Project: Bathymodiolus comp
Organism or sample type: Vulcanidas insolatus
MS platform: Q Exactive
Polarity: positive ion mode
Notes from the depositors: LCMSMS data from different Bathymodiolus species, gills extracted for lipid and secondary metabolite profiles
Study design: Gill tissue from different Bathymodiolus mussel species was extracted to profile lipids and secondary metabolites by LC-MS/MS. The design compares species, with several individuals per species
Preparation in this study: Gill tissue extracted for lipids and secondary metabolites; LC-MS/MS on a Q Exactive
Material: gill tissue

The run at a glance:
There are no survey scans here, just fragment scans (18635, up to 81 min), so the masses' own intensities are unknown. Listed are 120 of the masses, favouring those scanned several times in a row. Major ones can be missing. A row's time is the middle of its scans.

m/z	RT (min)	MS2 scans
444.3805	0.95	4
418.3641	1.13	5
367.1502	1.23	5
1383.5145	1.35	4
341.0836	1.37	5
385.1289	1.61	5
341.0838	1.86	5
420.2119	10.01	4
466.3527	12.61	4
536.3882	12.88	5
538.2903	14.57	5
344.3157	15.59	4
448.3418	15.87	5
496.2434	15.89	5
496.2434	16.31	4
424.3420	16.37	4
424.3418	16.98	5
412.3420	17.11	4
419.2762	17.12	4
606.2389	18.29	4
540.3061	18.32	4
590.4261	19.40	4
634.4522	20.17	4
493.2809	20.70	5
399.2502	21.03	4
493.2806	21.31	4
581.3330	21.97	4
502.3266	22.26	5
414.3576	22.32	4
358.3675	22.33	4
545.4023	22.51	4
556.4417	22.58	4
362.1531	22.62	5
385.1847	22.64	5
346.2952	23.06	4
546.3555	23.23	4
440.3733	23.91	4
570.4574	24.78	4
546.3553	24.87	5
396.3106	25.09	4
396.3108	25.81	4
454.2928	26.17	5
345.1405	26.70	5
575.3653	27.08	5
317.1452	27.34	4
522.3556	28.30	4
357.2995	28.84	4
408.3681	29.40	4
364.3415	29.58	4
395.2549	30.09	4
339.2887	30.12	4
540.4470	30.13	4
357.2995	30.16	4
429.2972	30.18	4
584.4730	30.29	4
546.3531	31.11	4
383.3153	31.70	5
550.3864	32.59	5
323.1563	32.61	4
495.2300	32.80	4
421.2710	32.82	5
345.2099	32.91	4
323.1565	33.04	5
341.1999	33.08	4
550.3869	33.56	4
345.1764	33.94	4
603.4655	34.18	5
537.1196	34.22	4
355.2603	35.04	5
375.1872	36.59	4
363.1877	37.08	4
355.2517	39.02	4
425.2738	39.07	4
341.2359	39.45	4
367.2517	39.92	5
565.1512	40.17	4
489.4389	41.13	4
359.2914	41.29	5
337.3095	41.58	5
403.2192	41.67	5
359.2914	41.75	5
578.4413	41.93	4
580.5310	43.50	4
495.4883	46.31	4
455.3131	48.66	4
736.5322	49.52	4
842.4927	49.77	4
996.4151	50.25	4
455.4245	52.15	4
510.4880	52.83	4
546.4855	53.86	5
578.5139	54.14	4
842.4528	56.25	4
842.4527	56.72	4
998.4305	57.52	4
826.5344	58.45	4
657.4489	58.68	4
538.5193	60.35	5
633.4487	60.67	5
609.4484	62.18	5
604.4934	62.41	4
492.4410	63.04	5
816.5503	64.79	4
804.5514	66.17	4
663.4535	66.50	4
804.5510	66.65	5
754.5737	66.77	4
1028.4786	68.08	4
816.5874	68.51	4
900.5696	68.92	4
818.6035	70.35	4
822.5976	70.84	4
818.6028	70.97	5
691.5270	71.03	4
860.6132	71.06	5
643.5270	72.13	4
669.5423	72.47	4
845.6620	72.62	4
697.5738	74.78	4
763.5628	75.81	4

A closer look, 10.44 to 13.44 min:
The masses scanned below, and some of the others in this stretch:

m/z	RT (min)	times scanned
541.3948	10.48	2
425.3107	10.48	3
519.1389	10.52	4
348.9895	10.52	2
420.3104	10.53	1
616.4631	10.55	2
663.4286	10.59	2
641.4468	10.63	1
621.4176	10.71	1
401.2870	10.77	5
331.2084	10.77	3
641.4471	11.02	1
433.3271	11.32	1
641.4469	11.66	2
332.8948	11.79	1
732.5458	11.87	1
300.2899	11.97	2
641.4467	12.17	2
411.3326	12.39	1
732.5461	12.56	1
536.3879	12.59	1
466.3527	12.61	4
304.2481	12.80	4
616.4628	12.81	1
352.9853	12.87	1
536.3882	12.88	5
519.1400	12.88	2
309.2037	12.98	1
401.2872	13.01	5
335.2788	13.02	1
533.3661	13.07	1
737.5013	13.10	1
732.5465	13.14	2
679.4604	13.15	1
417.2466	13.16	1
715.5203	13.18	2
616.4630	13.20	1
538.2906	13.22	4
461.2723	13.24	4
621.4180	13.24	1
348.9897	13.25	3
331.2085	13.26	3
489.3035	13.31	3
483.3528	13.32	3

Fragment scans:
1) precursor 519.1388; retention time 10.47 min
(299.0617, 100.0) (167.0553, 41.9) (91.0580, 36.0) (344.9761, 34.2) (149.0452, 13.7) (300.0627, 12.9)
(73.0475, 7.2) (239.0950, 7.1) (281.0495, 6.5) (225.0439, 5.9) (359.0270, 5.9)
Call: Likely siloxane background ion.

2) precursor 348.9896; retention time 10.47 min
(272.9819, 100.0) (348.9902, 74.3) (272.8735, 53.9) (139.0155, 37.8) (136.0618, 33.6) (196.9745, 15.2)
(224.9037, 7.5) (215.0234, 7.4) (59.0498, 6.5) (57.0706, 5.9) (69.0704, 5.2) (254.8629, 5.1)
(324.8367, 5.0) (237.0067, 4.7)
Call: The ion is C9H18Cl3NaO4P+.

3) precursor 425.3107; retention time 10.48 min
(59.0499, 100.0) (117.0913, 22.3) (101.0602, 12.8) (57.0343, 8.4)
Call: Likely PPG (7), CC(O)COC(C)COC(C)COC(C)COC(C)COC(C)COC(C)CO (C21H44O8, [M+H]+).
Structure candidates for C21H44O8 [M+H]+, most likely first:
  PPG (7), CC(O)COC(C)COC(C)COC(C)COC(C)COC(C)COC(C)CO, p=0.72
  none of these, p=0.28
Peak formulas, by exact mass:
  57.0343 C3H5O+
  59.0499 C3H7O+
  101.0602 C5H9O2+
  117.0913 C6H13O2+

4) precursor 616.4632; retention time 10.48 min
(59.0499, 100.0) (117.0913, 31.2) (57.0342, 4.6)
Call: Tentatively PPG (10), CC(O)COC(C)COC(C)COC(C)COC(C)COC(C)COC(C)COC(C)COC(C)COC(C)CO (C30H62O11, [M+NH4]+).
Structure candidates for C30H62O11 [M+NH4]+, most likely first:
  PPG (10), CC(O)COC(C)COC(C)COC(C)COC(C)COC(C)COC(C)COC(C)COC(C)COC(C)CO, p=0.57
  CC(O)COC(C)COC(C)COC(C)COC(C)COCC(C)OCC(C)OCC(C)OCC(C)OCC(C)O, p=0.06
  none of these, p=0.37
Peak formulas, by exact mass:
  57.0342 C3H5O+
  59.0499 C3H7O+
  117.0913 C6H13O2+

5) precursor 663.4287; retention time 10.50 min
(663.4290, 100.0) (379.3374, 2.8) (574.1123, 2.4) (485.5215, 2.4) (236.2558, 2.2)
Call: Best ion formula, uncertain: C32H64NaO12+. Another ion of the same compound would help confirm this.

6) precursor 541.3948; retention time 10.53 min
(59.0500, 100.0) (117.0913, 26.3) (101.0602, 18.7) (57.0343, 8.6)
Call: Likely PPG (9), CC(O)COC(C)COC(C)COC(C)COC(C)COC(C)COC(C)COC(C)COC(C)CO (C27H56O10, [M+H]+).
Structure candidates for C27H56O10 [M+H]+, most likely first:
  PPG (9), CC(O)COC(C)COC(C)COC(C)COC(C)COC(C)COC(C)COC(C)COC(C)CO, p=0.71
  none of these, p=0.29
Peak formulas, by exact mass:
  57.0343 C3H5O+
  59.0500 C3H7O+
  101.0602 C5H9O2+
  117.0913 C6H13O2+

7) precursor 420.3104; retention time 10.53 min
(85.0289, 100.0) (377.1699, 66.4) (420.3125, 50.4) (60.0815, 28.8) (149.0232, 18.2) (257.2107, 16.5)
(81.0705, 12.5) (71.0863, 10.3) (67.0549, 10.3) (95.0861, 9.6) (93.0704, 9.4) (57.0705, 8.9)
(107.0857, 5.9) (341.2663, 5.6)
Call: The ion is C25H42NO4+.
Peak formulas, by exact mass:
  57.0705 C4H9+
  60.0815 C3H10N+
  67.0549 C5H7+
  71.0863 C5H11+
  81.0705 C6H9+
  85.0289 C4H5O2+
  93.0704 C7H9+
  95.0861 C7H11+
  107.0857 C8H11+
  149.0232 C8H5O3+
  420.3125 C25H42NO4+ precursor

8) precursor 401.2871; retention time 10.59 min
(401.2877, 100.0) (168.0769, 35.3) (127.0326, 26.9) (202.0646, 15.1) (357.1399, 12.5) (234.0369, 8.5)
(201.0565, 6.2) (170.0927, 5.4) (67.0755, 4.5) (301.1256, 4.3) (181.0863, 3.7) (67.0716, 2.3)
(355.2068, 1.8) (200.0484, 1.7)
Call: Small ions: 170.0927 C7H12N3O2+, 168.0769 C7H10N3O2+.

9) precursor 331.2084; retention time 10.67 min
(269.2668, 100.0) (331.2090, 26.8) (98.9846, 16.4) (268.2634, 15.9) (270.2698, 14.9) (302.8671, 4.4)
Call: Best ion formula, uncertain: C15H32NaO6+. Another ion of the same compound would help confirm this. Much of the strong signal is not assigned to this ion.

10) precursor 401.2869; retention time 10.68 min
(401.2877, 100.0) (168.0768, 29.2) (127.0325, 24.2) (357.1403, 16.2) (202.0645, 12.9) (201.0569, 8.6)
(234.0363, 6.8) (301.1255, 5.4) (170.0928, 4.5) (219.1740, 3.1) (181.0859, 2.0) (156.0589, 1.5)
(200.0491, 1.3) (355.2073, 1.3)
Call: Small ions: 170.0928 C7H12N3O2+, 168.0768 C7H10N3O2+.

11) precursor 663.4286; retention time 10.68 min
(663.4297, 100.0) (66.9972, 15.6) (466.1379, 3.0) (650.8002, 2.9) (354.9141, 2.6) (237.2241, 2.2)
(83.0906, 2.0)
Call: Best ion formula, uncertain: C32H64NaO12+. Another ion of the same compound would help confirm this.

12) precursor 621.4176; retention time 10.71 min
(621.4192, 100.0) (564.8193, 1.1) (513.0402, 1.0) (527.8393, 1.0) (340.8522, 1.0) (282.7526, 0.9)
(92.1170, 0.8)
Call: The ion is C30H62NaO11+. Another ion of the same compound would help confirm this.

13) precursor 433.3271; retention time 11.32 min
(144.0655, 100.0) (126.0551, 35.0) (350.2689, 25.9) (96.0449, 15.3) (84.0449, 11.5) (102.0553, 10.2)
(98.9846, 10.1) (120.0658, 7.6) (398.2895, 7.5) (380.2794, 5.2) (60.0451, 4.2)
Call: Best ion formula, uncertain: C22H45N2O6+.
Peak formulas, by exact mass:
  60.0451 C2H6NO+
  84.0449 C4H6NO+
  96.0449 C5H6NO+
  102.0553 C4H8NO2+
  120.0658 C4H10NO3+
  126.0551 C6H8NO2+
  144.0655 C6H10NO3+

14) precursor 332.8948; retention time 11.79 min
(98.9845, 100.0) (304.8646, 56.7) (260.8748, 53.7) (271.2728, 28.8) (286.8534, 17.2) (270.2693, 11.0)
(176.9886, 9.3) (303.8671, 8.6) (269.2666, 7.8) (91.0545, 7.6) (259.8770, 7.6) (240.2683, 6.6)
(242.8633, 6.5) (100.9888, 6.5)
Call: Likely inorganic or metal-containing ion.

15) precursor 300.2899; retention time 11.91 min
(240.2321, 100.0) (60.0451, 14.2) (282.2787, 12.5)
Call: Likely formula C18H37NO2 ([M+H]+, ion C18H38NO2+).
Peak formulas, by exact mass:
  60.0451 C2H6NO+
  240.2321 C15H30NO+ loss of C3H8O

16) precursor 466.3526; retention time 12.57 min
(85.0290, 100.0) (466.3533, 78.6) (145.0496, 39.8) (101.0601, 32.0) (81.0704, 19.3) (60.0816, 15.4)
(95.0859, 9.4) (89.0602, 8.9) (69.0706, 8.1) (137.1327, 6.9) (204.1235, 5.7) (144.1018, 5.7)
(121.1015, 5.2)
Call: acylcarnitine; CAR 20:3;O; C27H47NO5; [M+H]+.
Peak formulas, by exact mass:
  60.0816 C3H10N+
  69.0706 C5H9+
  81.0704 C6H9+
  85.0290 C4H5O2+
  95.0859 C7H11+
  101.0601 C5H9O2+
  121.1015 C9H13+
  137.1327 C10H17+
  144.1018 C7H14NO2+
  145.0496 C6H9O4+
  204.1235 C9H18NO4+
  466.3533 C27H48NO5+ precursor

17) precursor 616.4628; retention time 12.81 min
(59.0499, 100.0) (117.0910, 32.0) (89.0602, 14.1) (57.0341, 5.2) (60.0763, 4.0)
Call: Tentatively PPG (10), CC(O)COC(C)COC(C)COC(C)COC(C)COC(C)COC(C)COC(C)COC(C)COC(C)CO (C30H62O11, [M+NH4]+). Likely class: Organooxygen compounds.
Structure candidates for C30H62O11 [M+NH4]+, most likely first:
  PPG (10), CC(O)COC(C)COC(C)COC(C)COC(C)COC(C)COC(C)COC(C)COC(C)COC(C)CO, p=0.56
  CC(O)COC(C)COC(C)COC(C)COC(C)COCC(C)OCC(C)OCC(C)OCC(C)OCC(C)O, p=0.06
  none of these, p=0.38
Peak formulas, by exact mass:
  57.0341 C3H5O+
  59.0499 C3H7O+
  89.0602 C4H9O2+
  117.0910 C6H13O2+

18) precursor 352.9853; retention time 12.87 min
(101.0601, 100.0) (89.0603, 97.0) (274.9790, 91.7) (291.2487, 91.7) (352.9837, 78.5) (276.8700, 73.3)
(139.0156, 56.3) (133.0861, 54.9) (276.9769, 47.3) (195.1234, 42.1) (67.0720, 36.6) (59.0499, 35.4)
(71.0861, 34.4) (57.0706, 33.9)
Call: Small ions: 133.0861 C6H13O3+, 101.0601 C5H9O2+, 89.0603 C4H9O2+, 71.0861 C5H11+.

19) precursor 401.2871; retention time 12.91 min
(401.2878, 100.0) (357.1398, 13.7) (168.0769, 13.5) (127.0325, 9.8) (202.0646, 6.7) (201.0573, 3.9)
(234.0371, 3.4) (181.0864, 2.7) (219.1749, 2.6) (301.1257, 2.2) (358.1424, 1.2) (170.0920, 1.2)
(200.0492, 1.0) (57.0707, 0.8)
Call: Small ions: 168.0769 C7H10N3O2+.

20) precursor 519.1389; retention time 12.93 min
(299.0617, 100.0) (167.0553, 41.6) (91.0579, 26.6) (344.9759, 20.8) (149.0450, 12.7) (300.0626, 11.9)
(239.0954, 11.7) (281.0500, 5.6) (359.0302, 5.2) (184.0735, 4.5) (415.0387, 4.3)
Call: Likely siloxane background ion.

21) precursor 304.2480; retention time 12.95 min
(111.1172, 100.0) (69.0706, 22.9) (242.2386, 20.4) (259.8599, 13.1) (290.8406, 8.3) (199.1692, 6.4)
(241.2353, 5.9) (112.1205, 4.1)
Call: Tentatively 2,2,4-Trimethyl-1,3-pentadienol diisobutyrate, CC(C)C(=O)OCC(C)(C)C(OC(=O)C(C)C)C(C)C (C16H30O4, [M+NH4]+).
Structure candidates for C16H30O4 [M+NH4]+, most likely first:
  2,2,4-Trimethyl-1,3-pentadienol diisobutyrate, CC(C)C(=O)OCC(C)(C)C(OC(=O)C(C)C)C(C)C, p=0.69
  (3-butanoyloxy-2,2,4-trimethylpentyl) butanoate, CCCC(=O)OCC(C)(C)C(OC(=O)CCC)C(C)C, p=0.05
  none of these, p=0.26
Peak formulas, by exact mass:
  69.0706 C5H9+
  111.1172 C8H15+ loss of C8H19NO4
  199.1692 C12H23O2+ loss of C4H11NO2

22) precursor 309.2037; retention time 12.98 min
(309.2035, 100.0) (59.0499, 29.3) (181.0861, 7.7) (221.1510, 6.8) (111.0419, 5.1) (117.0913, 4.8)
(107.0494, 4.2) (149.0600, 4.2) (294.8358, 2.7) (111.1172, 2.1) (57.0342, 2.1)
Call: Tentatively 2,2,4-Trimethyl-1,3-pentadienol diisobutyrate, CC(C)C(=O)OCC(C)(C)C(OC(=O)C(C)C)C(C)C (C16H30O4, [M+Na]+).
Structure candidates for C16H30O4 [M+Na]+, most likely first:
  2,2,4-Trimethyl-1,3-pentadienol diisobutyrate, CC(C)C(=O)OCC(C)(C)C(OC(=O)C(C)C)C(C)C, p=0.52
  none of these, p=0.48
Peak formulas, by exact mass:
  57.0342 C3H5O+
  59.0499 C3H7O+
  107.0494 C7H7O+
  111.0419 C4H8NaO2+ loss of C12H22O2
  111.1172 C8H15+ loss of C8H15NaO4
  117.0913 C6H13O2+ loss of C10H17NaO2
  221.1510 C12H22NaO2+ loss of C4H8O2
  309.2035 C16H30NaO4+ precursor

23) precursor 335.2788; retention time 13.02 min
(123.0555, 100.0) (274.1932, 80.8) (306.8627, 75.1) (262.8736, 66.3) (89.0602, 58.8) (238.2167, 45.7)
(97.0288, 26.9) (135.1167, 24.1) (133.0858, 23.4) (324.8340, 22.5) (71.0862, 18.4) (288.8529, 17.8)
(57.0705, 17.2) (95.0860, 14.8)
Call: Best ion formula, uncertain: C18H39O5+. Much of the strong signal is not assigned to this ion.

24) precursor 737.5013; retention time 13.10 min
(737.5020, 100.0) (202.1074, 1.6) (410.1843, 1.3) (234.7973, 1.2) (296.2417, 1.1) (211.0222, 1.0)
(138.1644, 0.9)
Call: The ion is C36H74NaO13+. Another ion of the same compound would help confirm this.

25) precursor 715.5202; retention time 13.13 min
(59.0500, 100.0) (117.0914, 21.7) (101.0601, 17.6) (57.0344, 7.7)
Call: Likely PPG (12), CC(O)COC(C)COC(C)COC(C)COC(C)COC(C)COC(C)COC(C)COC(C)COC(C)COC(C)COC(C)CO (C36H74O13, [M+H]+). Likely class: Organooxygen compounds.
Structure candidates for C36H74O13 [M+H]+, most likely first:
  PPG (12), CC(O)COC(C)COC(C)COC(C)COC(C)COC(C)COC(C)COC(C)COC(C)COC(C)COC(C)COC(C)CO, p=0.90
  none of these, p=0.10
Peak formulas, by exact mass:
  57.0344 C3H5O+
  59.0500 C3H7O+
  101.0601 C5H9O2+
  117.0914 C6H13O2+

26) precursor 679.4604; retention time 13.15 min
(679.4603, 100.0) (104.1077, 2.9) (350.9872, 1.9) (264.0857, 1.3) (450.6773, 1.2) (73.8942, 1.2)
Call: The ion is C33H68NaO12+. Another ion of the same compound would help confirm this.

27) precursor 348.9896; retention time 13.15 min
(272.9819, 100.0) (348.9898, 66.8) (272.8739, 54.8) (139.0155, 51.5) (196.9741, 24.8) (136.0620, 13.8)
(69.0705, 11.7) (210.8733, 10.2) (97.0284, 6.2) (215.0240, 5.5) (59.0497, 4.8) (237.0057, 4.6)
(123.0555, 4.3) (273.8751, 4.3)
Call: The ion is C9H18Cl3NaO4P+.

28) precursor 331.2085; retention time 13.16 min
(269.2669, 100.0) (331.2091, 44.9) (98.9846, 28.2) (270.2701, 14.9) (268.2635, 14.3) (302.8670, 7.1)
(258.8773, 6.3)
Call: The ion is C15H32NaO6+. Another ion of the same compound would help confirm this. Much of the strong signal is not assigned to this ion.

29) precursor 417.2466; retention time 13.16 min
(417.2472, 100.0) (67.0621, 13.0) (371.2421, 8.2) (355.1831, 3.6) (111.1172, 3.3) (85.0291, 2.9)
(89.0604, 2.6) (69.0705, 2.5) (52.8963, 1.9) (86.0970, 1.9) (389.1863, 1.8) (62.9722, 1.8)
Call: Losses from the precursor: CH2O2 to 371.2421. Small ions: 111.1172 C8H15+, 89.0604 C4H9O2+, 86.0970 C5H12N+, 85.0291 C4H5O2+, 69.0705 C5H9+.

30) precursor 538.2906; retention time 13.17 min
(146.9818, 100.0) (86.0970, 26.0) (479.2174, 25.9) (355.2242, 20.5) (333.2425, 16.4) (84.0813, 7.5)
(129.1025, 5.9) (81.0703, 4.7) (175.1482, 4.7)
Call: Likely formula C26H46NO7P ([M+Na]+, ion C26H46NNaO7P+). Likely class: Glycerophospholipids.
Peak formulas, by exact mass:
  81.0703 C6H9+
  84.0813 C5H10N+
  86.0970 C5H12N+
  146.9818 C2H5NaO4P+
  175.1482 C13H19+
  333.2425 C21H33O3+
  479.2174 C23H37NaO7P+ loss of C3H9N

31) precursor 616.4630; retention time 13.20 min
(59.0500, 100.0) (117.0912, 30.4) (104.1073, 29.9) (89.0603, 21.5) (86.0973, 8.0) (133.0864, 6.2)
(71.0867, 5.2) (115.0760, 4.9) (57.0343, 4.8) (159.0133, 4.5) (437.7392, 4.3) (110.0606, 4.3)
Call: The ion is C30H66NO11+.
Peak formulas, by exact mass:
  57.0343 C3H5O+
  59.0500 C3H7O+
  71.0867 C5H11+
  89.0603 C4H9O2+
  115.0760 C6H11O2+
  117.0912 C6H13O2+
  133.0864 C6H13O3+

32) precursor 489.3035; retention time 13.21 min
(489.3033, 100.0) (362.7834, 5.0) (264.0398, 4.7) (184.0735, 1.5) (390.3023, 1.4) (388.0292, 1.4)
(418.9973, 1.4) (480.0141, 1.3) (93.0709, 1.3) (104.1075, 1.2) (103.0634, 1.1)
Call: The ion is C23H46NaO9+. Another ion of the same compound would help confirm this.

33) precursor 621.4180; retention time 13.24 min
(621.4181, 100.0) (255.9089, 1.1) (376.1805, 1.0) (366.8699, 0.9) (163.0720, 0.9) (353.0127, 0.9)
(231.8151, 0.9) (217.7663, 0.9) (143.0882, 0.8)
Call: The ion is C30H62NaO11+. Another ion of the same compound would help confirm this.

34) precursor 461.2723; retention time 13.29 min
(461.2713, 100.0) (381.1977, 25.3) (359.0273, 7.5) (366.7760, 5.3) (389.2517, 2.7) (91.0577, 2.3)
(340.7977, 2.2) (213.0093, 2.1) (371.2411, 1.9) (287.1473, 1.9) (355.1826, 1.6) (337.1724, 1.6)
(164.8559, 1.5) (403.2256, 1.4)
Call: Best ion formula, uncertain: C21H42NaO9+. This spectrum alone may not be enough to confirm it.

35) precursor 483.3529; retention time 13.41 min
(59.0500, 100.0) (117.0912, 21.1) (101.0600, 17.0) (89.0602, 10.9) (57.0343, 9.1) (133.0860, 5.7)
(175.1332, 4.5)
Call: Tentatively PPG (8), CC(O)COC(C)COC(C)COC(C)COC(C)COC(C)COC(C)COC(C)CO (C24H50O9, [M+H]+).
Structure candidates for C24H50O9 [M+H]+, most likely first:
  PPG (8), CC(O)COC(C)COC(C)COC(C)COC(C)COC(C)COC(C)COC(C)CO, p=0.58
  none of these, p=0.42
Peak formulas, by exact mass:
  57.0343 C3H5O+
  59.0500 C3H7O+
  89.0602 C4H9O2+
  101.0600 C5H9O2+
  117.0912 C6H13O2+
  133.0860 C6H13O3+
  175.1332 C9H19O3+

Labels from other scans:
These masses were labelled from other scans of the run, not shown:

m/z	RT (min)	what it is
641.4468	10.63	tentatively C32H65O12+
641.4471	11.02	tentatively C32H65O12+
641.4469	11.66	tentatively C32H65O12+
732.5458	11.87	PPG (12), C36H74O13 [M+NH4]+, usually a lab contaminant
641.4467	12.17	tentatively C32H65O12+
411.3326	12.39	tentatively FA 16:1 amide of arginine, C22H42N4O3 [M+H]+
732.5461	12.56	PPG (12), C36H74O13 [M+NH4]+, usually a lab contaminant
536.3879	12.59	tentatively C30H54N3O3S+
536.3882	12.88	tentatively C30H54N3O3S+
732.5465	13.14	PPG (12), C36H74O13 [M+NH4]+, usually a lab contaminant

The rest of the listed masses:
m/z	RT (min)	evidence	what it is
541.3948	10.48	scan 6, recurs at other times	likely PPG (9), C27H56O10 [M+H]+, usually a lab contaminant (perhaps background, or a peak's tail)
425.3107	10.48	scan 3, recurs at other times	likely PPG (7), C21H44O8 [M+H]+, usually a lab contaminant (perhaps background, or a peak's tail)
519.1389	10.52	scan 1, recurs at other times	probably a siloxane background ion (perhaps background, or a peak's tail)
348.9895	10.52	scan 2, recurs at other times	probably C9H18Cl3NaO4P+ (perhaps background, or a peak's tail)
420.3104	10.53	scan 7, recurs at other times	C25H42NO4+ (perhaps background, or a peak's tail)
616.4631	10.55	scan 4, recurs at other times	tentatively PPG (10), C30H62O11 [M+NH4]+, usually a lab contaminant (perhaps background, or a peak's tail)
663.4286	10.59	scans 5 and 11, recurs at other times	tentatively C32H64NaO12+ (perhaps background, or a peak's tail)
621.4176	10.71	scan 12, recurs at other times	probably C30H62NaO11+ (perhaps background, or a peak's tail)
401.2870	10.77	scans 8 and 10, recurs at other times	no label (perhaps background, or a peak's tail)
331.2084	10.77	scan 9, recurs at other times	tentatively C15H32NaO6+ (the spectrum may be mixed) (perhaps background, or a peak's tail)
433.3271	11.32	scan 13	tentatively C22H45N2O6+
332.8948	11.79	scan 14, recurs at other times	probably an inorganic or metal-containing ion (perhaps background, or a peak's tail)
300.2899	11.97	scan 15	probably C18H37NO2 [M+H]+
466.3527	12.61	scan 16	CAR 20:3;O, C27H47NO5 [M+H]+
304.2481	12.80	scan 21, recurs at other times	tentatively 2,2,4-Trimethyl-1,3-pentadienol diisobutyrate, C16H30O4 [M+NH4]+, usually a lab contaminant (perhaps background, or a peak's tail)
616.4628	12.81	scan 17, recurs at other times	tentatively PPG (10), C30H62O11 [M+NH4]+, usually a lab contaminant (perhaps background, or a peak's tail)
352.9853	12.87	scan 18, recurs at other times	no label (perhaps background, or a peak's tail)
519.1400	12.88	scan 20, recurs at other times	probably a siloxane background ion (perhaps background, or a peak's tail)
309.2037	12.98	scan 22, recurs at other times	tentatively 2,2,4-Trimethyl-1,3-pentadienol diisobutyrate, C16H30O4 [M+Na]+, usually a lab contaminant (perhaps background, or a peak's tail)
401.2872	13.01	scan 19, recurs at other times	no label (perhaps background, or a peak's tail)
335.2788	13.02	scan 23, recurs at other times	tentatively C18H39O5+ (the spectrum may be mixed) (perhaps background, or a peak's tail)
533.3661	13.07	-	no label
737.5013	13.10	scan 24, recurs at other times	probably C36H74NaO13+ (perhaps background, or a peak's tail)
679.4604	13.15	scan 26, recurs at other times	probably C33H68NaO12+ (perhaps background, or a peak's tail)
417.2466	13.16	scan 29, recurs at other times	no label (perhaps background, or a peak's tail)
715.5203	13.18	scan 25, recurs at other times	likely PPG (12), C36H74O13 [M+H]+, usually a lab contaminant (perhaps background, or a peak's tail)
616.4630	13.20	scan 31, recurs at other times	C30H66NO11+ (perhaps background, or a peak's tail)
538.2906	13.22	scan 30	probably C26H46NO7P [M+Na]+
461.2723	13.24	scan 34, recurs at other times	tentatively C21H42NaO9+ (perhaps background, or a peak's tail)
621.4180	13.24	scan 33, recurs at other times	probably C30H62NaO11+ (perhaps background, or a peak's tail)
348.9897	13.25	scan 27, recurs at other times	probably C9H18Cl3NaO4P+ (perhaps background, or a peak's tail)
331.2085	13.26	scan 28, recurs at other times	probably C15H32NaO6+ (the spectrum may be mixed) (perhaps background, or a peak's tail)
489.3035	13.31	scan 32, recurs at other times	probably C23H46NaO9+ (perhaps background, or a peak's tail)
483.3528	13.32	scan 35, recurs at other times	tentatively PPG (8), C24H50O9 [M+H]+, usually a lab contaminant (perhaps background, or a peak's tail)